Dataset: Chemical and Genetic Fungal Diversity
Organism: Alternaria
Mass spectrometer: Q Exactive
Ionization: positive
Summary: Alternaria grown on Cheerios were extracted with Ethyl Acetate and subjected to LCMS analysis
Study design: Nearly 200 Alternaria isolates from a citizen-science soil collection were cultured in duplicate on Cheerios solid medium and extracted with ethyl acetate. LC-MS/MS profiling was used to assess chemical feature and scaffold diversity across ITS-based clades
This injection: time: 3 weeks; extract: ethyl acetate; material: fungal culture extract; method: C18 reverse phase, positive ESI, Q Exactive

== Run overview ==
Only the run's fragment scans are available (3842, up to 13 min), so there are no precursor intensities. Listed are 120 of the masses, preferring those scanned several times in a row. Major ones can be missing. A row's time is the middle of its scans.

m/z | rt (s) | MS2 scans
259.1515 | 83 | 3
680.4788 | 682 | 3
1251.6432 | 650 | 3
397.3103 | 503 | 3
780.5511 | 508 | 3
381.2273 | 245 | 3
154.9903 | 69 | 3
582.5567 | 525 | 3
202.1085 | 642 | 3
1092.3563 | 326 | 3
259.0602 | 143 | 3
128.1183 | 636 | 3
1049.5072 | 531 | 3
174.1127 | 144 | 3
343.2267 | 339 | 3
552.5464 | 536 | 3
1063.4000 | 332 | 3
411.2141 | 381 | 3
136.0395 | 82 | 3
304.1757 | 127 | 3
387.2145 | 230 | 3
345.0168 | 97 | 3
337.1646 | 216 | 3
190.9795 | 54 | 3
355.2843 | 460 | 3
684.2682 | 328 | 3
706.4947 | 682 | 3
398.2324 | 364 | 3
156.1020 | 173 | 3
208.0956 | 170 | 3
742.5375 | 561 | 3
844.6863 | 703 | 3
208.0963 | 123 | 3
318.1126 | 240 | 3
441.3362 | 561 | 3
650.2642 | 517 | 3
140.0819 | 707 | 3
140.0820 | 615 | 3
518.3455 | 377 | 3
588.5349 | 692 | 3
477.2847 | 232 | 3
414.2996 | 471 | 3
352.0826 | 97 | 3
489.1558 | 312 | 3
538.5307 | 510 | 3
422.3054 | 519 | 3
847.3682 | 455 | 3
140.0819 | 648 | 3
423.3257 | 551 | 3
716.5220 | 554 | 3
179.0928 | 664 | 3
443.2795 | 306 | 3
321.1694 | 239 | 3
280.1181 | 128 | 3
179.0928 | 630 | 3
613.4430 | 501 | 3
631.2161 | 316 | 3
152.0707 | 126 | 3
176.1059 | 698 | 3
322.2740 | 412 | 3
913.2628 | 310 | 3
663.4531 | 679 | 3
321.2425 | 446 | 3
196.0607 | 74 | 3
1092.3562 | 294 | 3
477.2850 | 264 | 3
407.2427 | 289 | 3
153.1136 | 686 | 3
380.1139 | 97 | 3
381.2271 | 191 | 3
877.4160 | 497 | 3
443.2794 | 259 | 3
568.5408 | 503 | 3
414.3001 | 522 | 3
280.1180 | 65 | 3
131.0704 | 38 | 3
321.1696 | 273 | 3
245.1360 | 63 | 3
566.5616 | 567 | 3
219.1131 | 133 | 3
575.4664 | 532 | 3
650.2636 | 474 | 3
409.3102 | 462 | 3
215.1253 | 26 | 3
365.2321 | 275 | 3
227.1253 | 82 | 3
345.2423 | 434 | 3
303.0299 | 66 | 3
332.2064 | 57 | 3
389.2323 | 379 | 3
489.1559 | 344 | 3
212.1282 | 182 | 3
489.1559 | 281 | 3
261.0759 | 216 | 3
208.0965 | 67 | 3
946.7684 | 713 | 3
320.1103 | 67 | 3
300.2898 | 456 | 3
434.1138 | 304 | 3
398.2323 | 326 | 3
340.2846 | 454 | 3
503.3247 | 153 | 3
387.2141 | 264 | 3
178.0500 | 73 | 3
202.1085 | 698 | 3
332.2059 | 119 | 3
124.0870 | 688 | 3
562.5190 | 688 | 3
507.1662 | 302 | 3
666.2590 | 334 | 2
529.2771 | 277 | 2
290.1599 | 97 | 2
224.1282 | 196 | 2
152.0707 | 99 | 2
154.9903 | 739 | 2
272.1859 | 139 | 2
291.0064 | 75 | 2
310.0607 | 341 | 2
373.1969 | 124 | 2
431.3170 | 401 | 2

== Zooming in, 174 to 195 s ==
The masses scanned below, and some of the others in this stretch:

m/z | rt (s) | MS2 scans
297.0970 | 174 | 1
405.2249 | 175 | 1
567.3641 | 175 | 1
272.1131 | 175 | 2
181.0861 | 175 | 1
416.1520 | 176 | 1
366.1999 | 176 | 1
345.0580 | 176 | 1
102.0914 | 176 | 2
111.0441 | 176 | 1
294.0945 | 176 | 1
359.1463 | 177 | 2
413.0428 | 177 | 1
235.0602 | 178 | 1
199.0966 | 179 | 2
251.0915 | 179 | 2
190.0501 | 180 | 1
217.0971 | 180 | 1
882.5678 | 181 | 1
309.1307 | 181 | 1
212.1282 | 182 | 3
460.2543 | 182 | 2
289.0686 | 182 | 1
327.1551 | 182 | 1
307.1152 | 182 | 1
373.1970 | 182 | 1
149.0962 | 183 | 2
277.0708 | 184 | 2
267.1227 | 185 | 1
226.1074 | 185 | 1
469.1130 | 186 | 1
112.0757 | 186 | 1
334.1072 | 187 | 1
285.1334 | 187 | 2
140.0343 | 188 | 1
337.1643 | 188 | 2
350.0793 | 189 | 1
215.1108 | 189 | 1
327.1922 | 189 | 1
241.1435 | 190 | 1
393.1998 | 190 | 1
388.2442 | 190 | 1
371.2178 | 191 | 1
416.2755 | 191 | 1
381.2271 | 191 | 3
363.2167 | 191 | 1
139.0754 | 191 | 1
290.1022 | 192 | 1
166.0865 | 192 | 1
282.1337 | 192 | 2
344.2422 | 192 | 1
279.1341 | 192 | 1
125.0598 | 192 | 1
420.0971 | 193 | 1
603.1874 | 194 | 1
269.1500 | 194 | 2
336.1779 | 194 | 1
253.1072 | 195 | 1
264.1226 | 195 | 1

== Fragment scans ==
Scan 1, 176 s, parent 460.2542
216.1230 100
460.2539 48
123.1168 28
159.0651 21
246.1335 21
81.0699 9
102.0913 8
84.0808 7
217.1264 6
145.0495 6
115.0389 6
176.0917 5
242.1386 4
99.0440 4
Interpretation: Ion formula probably C22H38NO9+. (p = 0.75).
Annotated peaks: 81.0699: C6H9+; 84.0808: C5H10N+; 99.0440: C5H7O2+; 102.0913: C5H12NO+; 115.0389: C5H7O3+; 123.1168: C9H15+; 145.0495: C6H9O4+; 159.0651: C7H11O4+; 176.0917: C7H14NO4+; 216.1230: C10H18NO4+; 242.1386: C12H20NO4+; 246.1335: C11H20NO5+; 460.2539: C22H38NO9+ precursor

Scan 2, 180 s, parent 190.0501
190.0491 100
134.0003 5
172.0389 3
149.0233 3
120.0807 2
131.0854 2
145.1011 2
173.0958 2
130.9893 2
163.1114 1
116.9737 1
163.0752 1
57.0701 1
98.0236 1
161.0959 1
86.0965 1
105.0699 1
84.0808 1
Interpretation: Ion formula C10H8NO3+; adduct and structure open. A better scan would help confirm this.

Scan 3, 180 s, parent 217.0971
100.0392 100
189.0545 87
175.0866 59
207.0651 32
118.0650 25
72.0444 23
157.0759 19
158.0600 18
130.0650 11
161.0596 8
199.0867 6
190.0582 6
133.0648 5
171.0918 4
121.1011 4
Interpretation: Tentatively N-Acetyl-beta-oxotryptamine, CC(=O)NCC(=O)c1c[nH]c2ccccc12 (C12H12N2O2, [M+H]+). (p = 0.70). Class: Indoles and derivatives.
Annotated peaks: 72.0444: C3H6NO+ (C9H7NO lost); 100.0392: C4H6NO2+ (C8H7N lost); 118.0650: C8H8N+ (C4H5NO2 lost); 121.1011: C9H13+ (C3N2O2 lost); 130.0650: C9H8N+ (C3H5NO2 lost); 133.0648: C9H9O+ (C3H4N2O lost); 157.0759: C10H9N2+ (C2H4O2 lost); 158.0600: C10H8NO+ (C2H5NO lost); 161.0596: C10H9O2+ (C2H4N2 lost); 171.0918: C11H11N2+ (CH2O2 lost); 175.0866: C10H11N2O+ (C2H2O lost); 199.0867: C12H11N2O+ (H2O lost)
Ranked candidates for C12H12N2O2 [M+H]+: N-Acetyl-beta-oxotryptamine, CC(=O)NCC(=O)c1c[nH]c2ccccc12 0.70; N-[(1S)-1-(1H-indol-3-yl)-2-oxoethyl]acetamide, CC(=O)NC(C=O)c1c[nH]c2ccccc12 0.04; something else 0.26

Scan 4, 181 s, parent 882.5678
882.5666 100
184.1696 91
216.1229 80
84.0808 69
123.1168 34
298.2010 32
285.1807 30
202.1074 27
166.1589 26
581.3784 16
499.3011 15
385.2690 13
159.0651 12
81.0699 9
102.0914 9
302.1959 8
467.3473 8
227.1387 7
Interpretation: Fragments with one fitting formula: 166.1589 C11H20N+, 159.0651 C7H11O4+, 123.1168 C9H15+, 102.0914 C5H12NO+, 84.0808 C5H10N+, 81.0699 C6H9+. Possible markers: 84.0808 (lysine or pipecolate immonium).

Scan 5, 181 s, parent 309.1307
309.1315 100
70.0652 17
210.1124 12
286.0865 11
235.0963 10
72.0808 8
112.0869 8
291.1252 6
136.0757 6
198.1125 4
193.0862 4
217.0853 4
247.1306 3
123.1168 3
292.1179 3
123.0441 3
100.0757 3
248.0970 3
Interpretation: Ion formula probably C12H17N6O4+. This spectrum alone may not be enough to confirm it. (p = 0.64).
Annotated peaks: 70.0652: C4H8N+; 72.0808: C4H10N+; 100.0757: C5H10NO+; 112.0869: C5H10N3+ (C7H7N3O4 lost); 123.0441: C7H7O2+ (C5H10N6O2 lost); 136.0757: C8H10NO+ (C4H7N5O3 lost); 217.0853: C11H11N3O2+•; 247.1306: C11H15N6O+ (CH2O3 lost); 309.1315: C12H17N6O4+ precursor
Ranked candidates for C12H16N6O4 [M+H]+: CNC(=O)C1OC(n2cnc3c(NC)ncnc32)C(O)C1O 0.14; something else 0.86

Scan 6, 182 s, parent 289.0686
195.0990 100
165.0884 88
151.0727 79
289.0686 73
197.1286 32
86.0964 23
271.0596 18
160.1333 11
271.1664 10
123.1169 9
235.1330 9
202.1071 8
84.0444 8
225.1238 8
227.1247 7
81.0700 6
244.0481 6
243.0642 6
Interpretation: Fragments with one fitting formula: 86.0964 C5H12N+, 84.0444 C4H6NO+, 81.0700 C6H9+. Possible markers: 86.0964 (leucine or isoleucine immonium).

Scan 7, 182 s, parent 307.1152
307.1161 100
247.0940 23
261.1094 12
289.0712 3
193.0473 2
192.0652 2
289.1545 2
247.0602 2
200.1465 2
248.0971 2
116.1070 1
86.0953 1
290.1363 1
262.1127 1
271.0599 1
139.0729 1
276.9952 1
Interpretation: Ion formula probably C14H20NaO6+. This ion alone may not settle the call. (p = 0.85).
Annotated peaks: 139.0729: C6H12NaO2+ (C8H8O4 lost); 193.0473: C8H10NaO4+ (C6H10O2 lost); 247.0940: C12H16NaO4+ (C2H4O2 lost); 261.1094: C13H18NaO4+ (CH2O2 lost); 307.1161: C14H20NaO6+ precursor

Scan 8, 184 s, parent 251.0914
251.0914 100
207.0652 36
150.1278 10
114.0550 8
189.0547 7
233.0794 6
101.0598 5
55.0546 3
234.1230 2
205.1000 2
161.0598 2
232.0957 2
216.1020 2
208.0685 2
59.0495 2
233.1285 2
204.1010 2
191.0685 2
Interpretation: Likely formula C13H14O5 ([M+H]+, ion C13H15O5+). (p = 0.77).
Annotated peaks: 55.0546: C4H7+ (C9H8O5 lost); 59.0495: C3H7O+ (C10H8O4 lost); 101.0598: C5H9O2+ (C8H6O3 lost); 161.0598: C10H9O2+ (C3H6O3 lost); 189.0547: C11H9O3+ (C2H6O2 lost); 207.0652: C11H11O4+ (C2H4O lost); 251.0914: C13H15O5+ precursor
Ranked candidates for C13H14O5 [M+H]+: CC(O)Cc1cc(=O)c2c(CO)cc(O)cc2o1 0.15; something else 0.85

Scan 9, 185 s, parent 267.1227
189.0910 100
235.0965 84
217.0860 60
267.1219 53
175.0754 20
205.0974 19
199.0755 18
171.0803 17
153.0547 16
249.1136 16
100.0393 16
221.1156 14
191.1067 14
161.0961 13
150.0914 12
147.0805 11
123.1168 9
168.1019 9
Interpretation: Likely formula C14H18O5 ([M+H]+, ion C14H19O5+). (p = 0.82).
Annotated peaks: 123.1168: C9H15+ (C5H4O5 lost); 147.0805: C10H11O+ (C4H8O4 lost); 153.0547: C8H9O3+ (C6H10O2 lost); 161.0961: C11H13O+ (C3H6O4 lost); 171.0803: C12H11O+; 175.0754: C11H11O2+ (C3H8O3 lost); 189.0910: C12H13O2+ (C2H6O3 lost); 191.1067: C12H15O2+ (C2H4O3 lost); 199.0755: C13H11O2+; 217.0860: C13H13O3+; 235.0965: C13H15O4+ (CH4O lost); 267.1219: C14H19O5+ precursor

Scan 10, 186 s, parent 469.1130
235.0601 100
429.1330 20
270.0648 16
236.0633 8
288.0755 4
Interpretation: Ion formula probably C24H21O10+. This ion alone may not settle the call. (p = 0.65).
Annotated peaks: 235.0601: C12H11O5+

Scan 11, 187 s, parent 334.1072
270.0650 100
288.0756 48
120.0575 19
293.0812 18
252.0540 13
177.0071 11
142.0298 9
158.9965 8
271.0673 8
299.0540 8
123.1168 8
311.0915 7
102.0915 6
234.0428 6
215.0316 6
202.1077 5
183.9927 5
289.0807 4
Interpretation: Fragments with one fitting formula: 123.1168 C9H15+, 102.0915 C5H12NO+.

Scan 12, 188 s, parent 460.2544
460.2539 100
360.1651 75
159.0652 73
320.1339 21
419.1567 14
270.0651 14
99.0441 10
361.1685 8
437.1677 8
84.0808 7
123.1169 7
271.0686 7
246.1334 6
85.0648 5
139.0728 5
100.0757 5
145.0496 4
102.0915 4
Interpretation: Likely formula C22H37NO9 ([M+H]+, ion C22H38NO9+). (p = 0.77).
Annotated peaks: 84.0808: C5H10N+; 85.0648: C5H9O+; 99.0441: C5H7O2+; 100.0757: C5H10NO+; 102.0915: C5H12NO+; 123.1169: C9H15+; 145.0496: C6H9O4+; 159.0652: C7H11O4+; 246.1334: C11H20NO5+; 320.1339: C13H22NO8+ (C9H16O lost); 360.1651: C16H26NO8+ (C6H12O lost); 460.2539: C22H38NO9+ precursor
Ranked candidates for C22H37NO9 [M+H]+: COC(=O)CCC(=O)OCCOC(=O)CCC(=O)OCCN1C(C)(C)CC(O)CC1(C)C (in silico) 0.18; something else 0.82

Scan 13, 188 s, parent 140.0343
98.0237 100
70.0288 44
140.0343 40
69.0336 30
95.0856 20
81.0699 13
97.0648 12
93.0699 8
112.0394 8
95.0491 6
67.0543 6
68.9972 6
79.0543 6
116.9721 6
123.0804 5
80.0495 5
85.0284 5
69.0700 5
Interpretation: Ion formula C6H6NO3+; adduct and structure open. (p = 0.95).
Annotated peaks: 68.9972: C3HO2+ (C3H5NO lost); 69.0336: C4H5O+ (C2HNO2 lost); 70.0288: C3H4NO+ (C3H2O2 lost); 85.0284: C4H5O2+ (C2HNO lost); 98.0237: C4H4NO2+ (C2H2O lost); 112.0394: C5H6NO2+ (CO lost); 140.0343: C6H6NO3+ precursor

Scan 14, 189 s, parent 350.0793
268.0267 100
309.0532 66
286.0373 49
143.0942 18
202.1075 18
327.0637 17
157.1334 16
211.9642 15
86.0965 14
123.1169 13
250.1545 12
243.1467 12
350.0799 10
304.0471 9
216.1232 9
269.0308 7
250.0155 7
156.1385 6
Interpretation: Fragments with one fitting formula: 123.1169 C9H15+, 86.0965 C5H12N+.

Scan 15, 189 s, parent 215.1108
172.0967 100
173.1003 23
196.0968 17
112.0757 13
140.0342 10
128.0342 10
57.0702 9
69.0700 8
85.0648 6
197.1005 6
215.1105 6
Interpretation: Likely formula C10H15NO4 ([M+H]+, ion C10H16NO4+). What was isolated is the M+1 isotope of that ion. (p = 0.88)

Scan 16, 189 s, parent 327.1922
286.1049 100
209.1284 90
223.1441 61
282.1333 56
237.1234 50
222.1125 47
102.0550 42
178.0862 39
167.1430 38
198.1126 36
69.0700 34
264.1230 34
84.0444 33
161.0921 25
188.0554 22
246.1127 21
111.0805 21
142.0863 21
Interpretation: Precursor loses C2H7N to 282.1333. Fragments with one fitting formula: 167.1430 C11H19O+, 161.0921 C6H13N2O3+, 142.0863 C7H12NO2+, 111.0805 C7H11O+, 102.0550 C4H8NO2+, 84.0444 C4H6NO+, 69.0700 C5H9+. Possible markers: 84.0444 (glutamate or glutamine fragment).

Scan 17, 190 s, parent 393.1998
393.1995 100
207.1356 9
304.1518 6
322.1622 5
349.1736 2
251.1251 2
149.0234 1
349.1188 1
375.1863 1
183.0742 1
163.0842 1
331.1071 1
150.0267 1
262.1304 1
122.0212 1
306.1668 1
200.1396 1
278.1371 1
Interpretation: Ion formula probably C18H30N2NaO6+. (p = 0.82).
Annotated peaks: 122.0212: C4H5NNaO2+; 149.0234: C8H5O3+; 163.0842: C7H12N2NaO+; 183.0742: C6H12N2NaO3+; 207.1356: C11H20NaO2+ (C7H10N2O4 lost); 251.1251: C12H20NaO4+ (C6H10N2O2 lost); 278.1371: C13H21NNaO4+ (C5H9NO2 lost); 304.1518: C15H23NNaO4+ (C3H7NO2 lost); 306.1668: C15H25NNaO4+ (C3H5NO2 lost); 322.1622: C15H25NNaO5+ (C3H5NO lost); 349.1736: C16H26N2NaO5+ (C2H4O lost); 393.1995: C18H30N2NaO6+ precursor

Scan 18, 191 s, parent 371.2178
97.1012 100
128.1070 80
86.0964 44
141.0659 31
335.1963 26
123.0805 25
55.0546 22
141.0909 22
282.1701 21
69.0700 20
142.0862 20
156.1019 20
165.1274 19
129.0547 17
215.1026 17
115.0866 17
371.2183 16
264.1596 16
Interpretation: Ion formula probably C18H31N2O6+. This ion alone may not settle the call. (p = 0.90).
Annotated peaks: 55.0546: C4H7+; 69.0700: C5H9+; 86.0964: C5H12N+; 97.1012: C7H13+; 115.0866: C5H11N2O+; 123.0805: C8H11O+; 128.1070: C7H14NO+; 129.0547: C6H9O3+; 141.0659: C6H9N2O2+; 141.0909: C8H13O2+; 142.0862: C7H12NO2+; 156.1019: C8H14NO2+; 165.1274: C11H17O+; 215.1026: C9H15N2O4+ (C9H16O2 lost); 264.1596: C15H22NO3+ (C3H9NO3 lost); 282.1701: C15H24NO4+ (C3H7NO2 lost); 335.1963: C18H27N2O4+ (2 H2O lost); 371.2183: C18H31N2O6+ precursor

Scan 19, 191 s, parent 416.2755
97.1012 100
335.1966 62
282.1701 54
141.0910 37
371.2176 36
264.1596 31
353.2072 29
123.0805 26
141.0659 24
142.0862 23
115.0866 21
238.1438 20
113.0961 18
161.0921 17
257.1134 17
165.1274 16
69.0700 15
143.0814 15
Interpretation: Precursor loses C2H7N to 371.2176. Formula candidates: C20H38N3O6+ 0.53. If right, neutral C20H37N3O6, [M+H]+. If C20H38N3O6+: peaks explained: 371.2176 C18H31N2O6+, 353.2072 C18H29N2O5+, 335.1966 C18H27N2O4+, 282.1701 C15H24NO4+, 257.1134 C11H17N2O5+, 238.1438 C13H20NO3+, 165.1274 C11H17O+, 161.0921 C6H13N2O3+, 143.0814 C6H11N2O2+, 142.0862 C7H12NO2+, 141.0910 C8H13O2+, 141.0659 C6H9N2O2+, 123.0805 C8H11O+, 115.0866 C5H11N2O+, 113.0961 C7H13O+, 97.1012 C7H13+, 69.0700 C5H9+.

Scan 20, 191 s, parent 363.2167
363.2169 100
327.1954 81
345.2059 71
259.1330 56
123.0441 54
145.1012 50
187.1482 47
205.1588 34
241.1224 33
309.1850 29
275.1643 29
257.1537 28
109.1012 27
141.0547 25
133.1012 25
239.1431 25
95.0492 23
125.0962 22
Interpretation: Ion formula C21H31O5+; adduct and structure open. (p = 1.00).
Annotated peaks: 95.0492: C6H7O+; 109.1012: C8H13+; 123.0441: C7H7O2+; 125.0962: C8H13O+; 133.1012: C10H13+; 141.0547: C7H9O3+; 145.1012: C11H13+; 187.1482: C14H19+ (C7H12O5 lost); 205.1588: C14H21O+ (C7H10O4 lost); 257.1537: C17H21O2+ (C4H10O3 lost); 259.1330: C16H19O3+ (C5H12O2 lost); 275.1643: C17H23O3+ (C4H8O2 lost); 309.1850: C21H25O2+ (3 H2O lost); 327.1954: C21H27O3+ (2 H2O lost); 345.2059: C21H29O4+ (H2O lost); 363.2169: C21H31O5+ precursor

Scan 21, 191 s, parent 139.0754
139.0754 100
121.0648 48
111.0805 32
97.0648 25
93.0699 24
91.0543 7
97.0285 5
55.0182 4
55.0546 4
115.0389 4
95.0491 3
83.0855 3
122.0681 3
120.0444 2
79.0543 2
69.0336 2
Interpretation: Ion formula C8H11O2+; adduct and structure open. (p = 1.00).
Annotated peaks: 55.0182: C3H3O+ (C5H8O lost); 55.0546: C4H7+ (C4H4O2 lost); 69.0336: C4H5O+ (C4H6O lost); 79.0543: C6H7+ (C2H4O2 lost); 83.0855: C6H11+ (C2O2 lost); 91.0543: C7H7+ (CH4O2 lost); 93.0699: C7H9+ (CH2O2 lost); 95.0491: C6H7O+ (C2H4O lost); 97.0285: C5H5O2+ (C3H6 lost); 97.0648: C6H9O+ (C2H2O lost); 111.0805: C7H11O+ (CO lost); 121.0648: C8H9O+ (H2O lost); 139.0754: C8H11O2+ precursor

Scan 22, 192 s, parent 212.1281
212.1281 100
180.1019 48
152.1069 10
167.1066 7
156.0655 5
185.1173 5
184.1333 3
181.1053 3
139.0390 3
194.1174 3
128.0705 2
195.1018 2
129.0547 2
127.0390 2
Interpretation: Ion formula C11H18NO3+; adduct and structure open. (p = 1.00).
Annotated peaks: 127.0390: C6H7O3+ (C5H11N lost); 128.0705: C6H10NO2+ (C5H8O lost); 129.0547: C6H9O3+ (C5H9N lost); 139.0390: C7H7O3+ (C4H11N lost); 152.1069: C9H14NO+ (C2H4O2 lost); 156.0655: C7H10NO3+ (C4H8 lost); 167.1066: C10H15O2+ (CH3NO lost); 180.1019: C10H14NO2+ (CH4O lost); 184.1333: C10H18NO2+ (CO lost); 185.1173: C10H17O3+ (HCN lost); 194.1174: C11H16NO2+ (H2O lost); 195.1018: C11H15O3+ (NH3 lost); 212.1281: C11H18NO3+ precursor

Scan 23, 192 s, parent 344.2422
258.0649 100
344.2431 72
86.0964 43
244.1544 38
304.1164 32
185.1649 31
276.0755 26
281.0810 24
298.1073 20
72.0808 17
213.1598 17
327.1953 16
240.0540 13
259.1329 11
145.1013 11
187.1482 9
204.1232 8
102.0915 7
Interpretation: Ion formula probably C18H34NO5+. A better scan would help confirm this. Some main peaks are unassigned, so the spectrum may be mixed.

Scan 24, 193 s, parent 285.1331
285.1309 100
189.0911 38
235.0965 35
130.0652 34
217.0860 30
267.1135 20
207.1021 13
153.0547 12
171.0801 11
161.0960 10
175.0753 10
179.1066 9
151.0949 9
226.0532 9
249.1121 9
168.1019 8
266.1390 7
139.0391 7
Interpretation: Precursor loses 2 H2O to 249.1121. Fragments with one fitting formula: 153.0547 C8H9O3+, 139.0391 C7H7O3+, 130.0652 C9H8N+. Possible markers: 130.0652 (indole methylene).

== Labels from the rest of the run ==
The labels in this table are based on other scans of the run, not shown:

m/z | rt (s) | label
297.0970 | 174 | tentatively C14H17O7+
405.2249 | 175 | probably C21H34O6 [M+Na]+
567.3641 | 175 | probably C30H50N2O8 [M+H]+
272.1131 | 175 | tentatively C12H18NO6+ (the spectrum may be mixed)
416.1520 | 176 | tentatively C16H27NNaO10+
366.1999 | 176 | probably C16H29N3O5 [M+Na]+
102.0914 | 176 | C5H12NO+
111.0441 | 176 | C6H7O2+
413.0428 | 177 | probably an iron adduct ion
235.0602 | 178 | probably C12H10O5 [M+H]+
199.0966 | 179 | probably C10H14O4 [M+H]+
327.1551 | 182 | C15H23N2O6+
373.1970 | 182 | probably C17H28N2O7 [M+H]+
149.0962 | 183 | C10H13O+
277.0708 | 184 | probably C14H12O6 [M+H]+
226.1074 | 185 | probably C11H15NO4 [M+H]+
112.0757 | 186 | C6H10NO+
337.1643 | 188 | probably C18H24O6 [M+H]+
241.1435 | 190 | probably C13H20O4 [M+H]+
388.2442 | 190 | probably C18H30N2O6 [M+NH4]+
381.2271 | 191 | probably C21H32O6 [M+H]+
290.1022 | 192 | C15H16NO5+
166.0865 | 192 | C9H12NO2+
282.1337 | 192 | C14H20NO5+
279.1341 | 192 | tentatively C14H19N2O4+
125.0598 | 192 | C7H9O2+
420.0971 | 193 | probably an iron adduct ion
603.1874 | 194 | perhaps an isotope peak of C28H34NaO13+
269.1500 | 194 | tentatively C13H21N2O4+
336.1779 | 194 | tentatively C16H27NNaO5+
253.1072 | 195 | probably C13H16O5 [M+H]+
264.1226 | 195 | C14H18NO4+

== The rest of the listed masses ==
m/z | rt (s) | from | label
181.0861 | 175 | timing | probably [M+H-H2O]+ of the molecule that gives 199.0966 (C10H14O4)
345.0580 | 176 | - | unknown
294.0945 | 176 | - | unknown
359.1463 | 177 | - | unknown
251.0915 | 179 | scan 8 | probably C13H14O5 [M+H]+
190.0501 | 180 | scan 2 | probably C10H8NO3+
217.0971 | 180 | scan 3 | tentatively N-Acetyl-beta-oxotryptamine, C12H12N2O2 [M+H]+
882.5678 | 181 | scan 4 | unknown
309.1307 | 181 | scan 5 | tentatively C12H17N6O4+
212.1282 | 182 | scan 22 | C11H18NO3+
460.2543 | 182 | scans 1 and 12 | probably C22H37NO9 [M+H]+
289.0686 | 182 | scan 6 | unknown
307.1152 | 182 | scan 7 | tentatively C14H20NaO6+
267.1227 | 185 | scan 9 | probably C14H18O5 [M+H]+
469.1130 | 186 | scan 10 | tentatively C24H21O10+
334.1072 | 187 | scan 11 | unknown
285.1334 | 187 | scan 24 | unknown
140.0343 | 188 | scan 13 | C6H6NO3+
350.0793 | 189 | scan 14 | unknown
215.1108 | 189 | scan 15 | perhaps an isotope peak of C10H16NO4+
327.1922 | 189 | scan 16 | unknown
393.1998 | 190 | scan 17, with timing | probably [M+Na]+ of the molecule that gives 388.2442 (C18H30N2O6)
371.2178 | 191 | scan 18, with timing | probably [M+H]+ of the molecule that gives 388.2442 (C18H30N2O6)
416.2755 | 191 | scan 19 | unknown
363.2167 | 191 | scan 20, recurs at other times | C21H31O5+ (perhaps background, or a peak's tail)
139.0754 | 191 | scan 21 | C8H11O2+
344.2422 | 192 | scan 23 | tentatively C18H34NO5+ (the spectrum may be mixed)

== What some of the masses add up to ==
- At 179 s, 2 masses probably come from one molecule, C10H14O4: 199.0966 [M+H]+ and 181.0861 [M+H-H2O]+.
- At 190 s, 3 masses probably come from one molecule, C18H30N2O6: 388.2442 [M+NH4]+, 371.2178 [M+H]+ and 393.1998 [M+Na]+.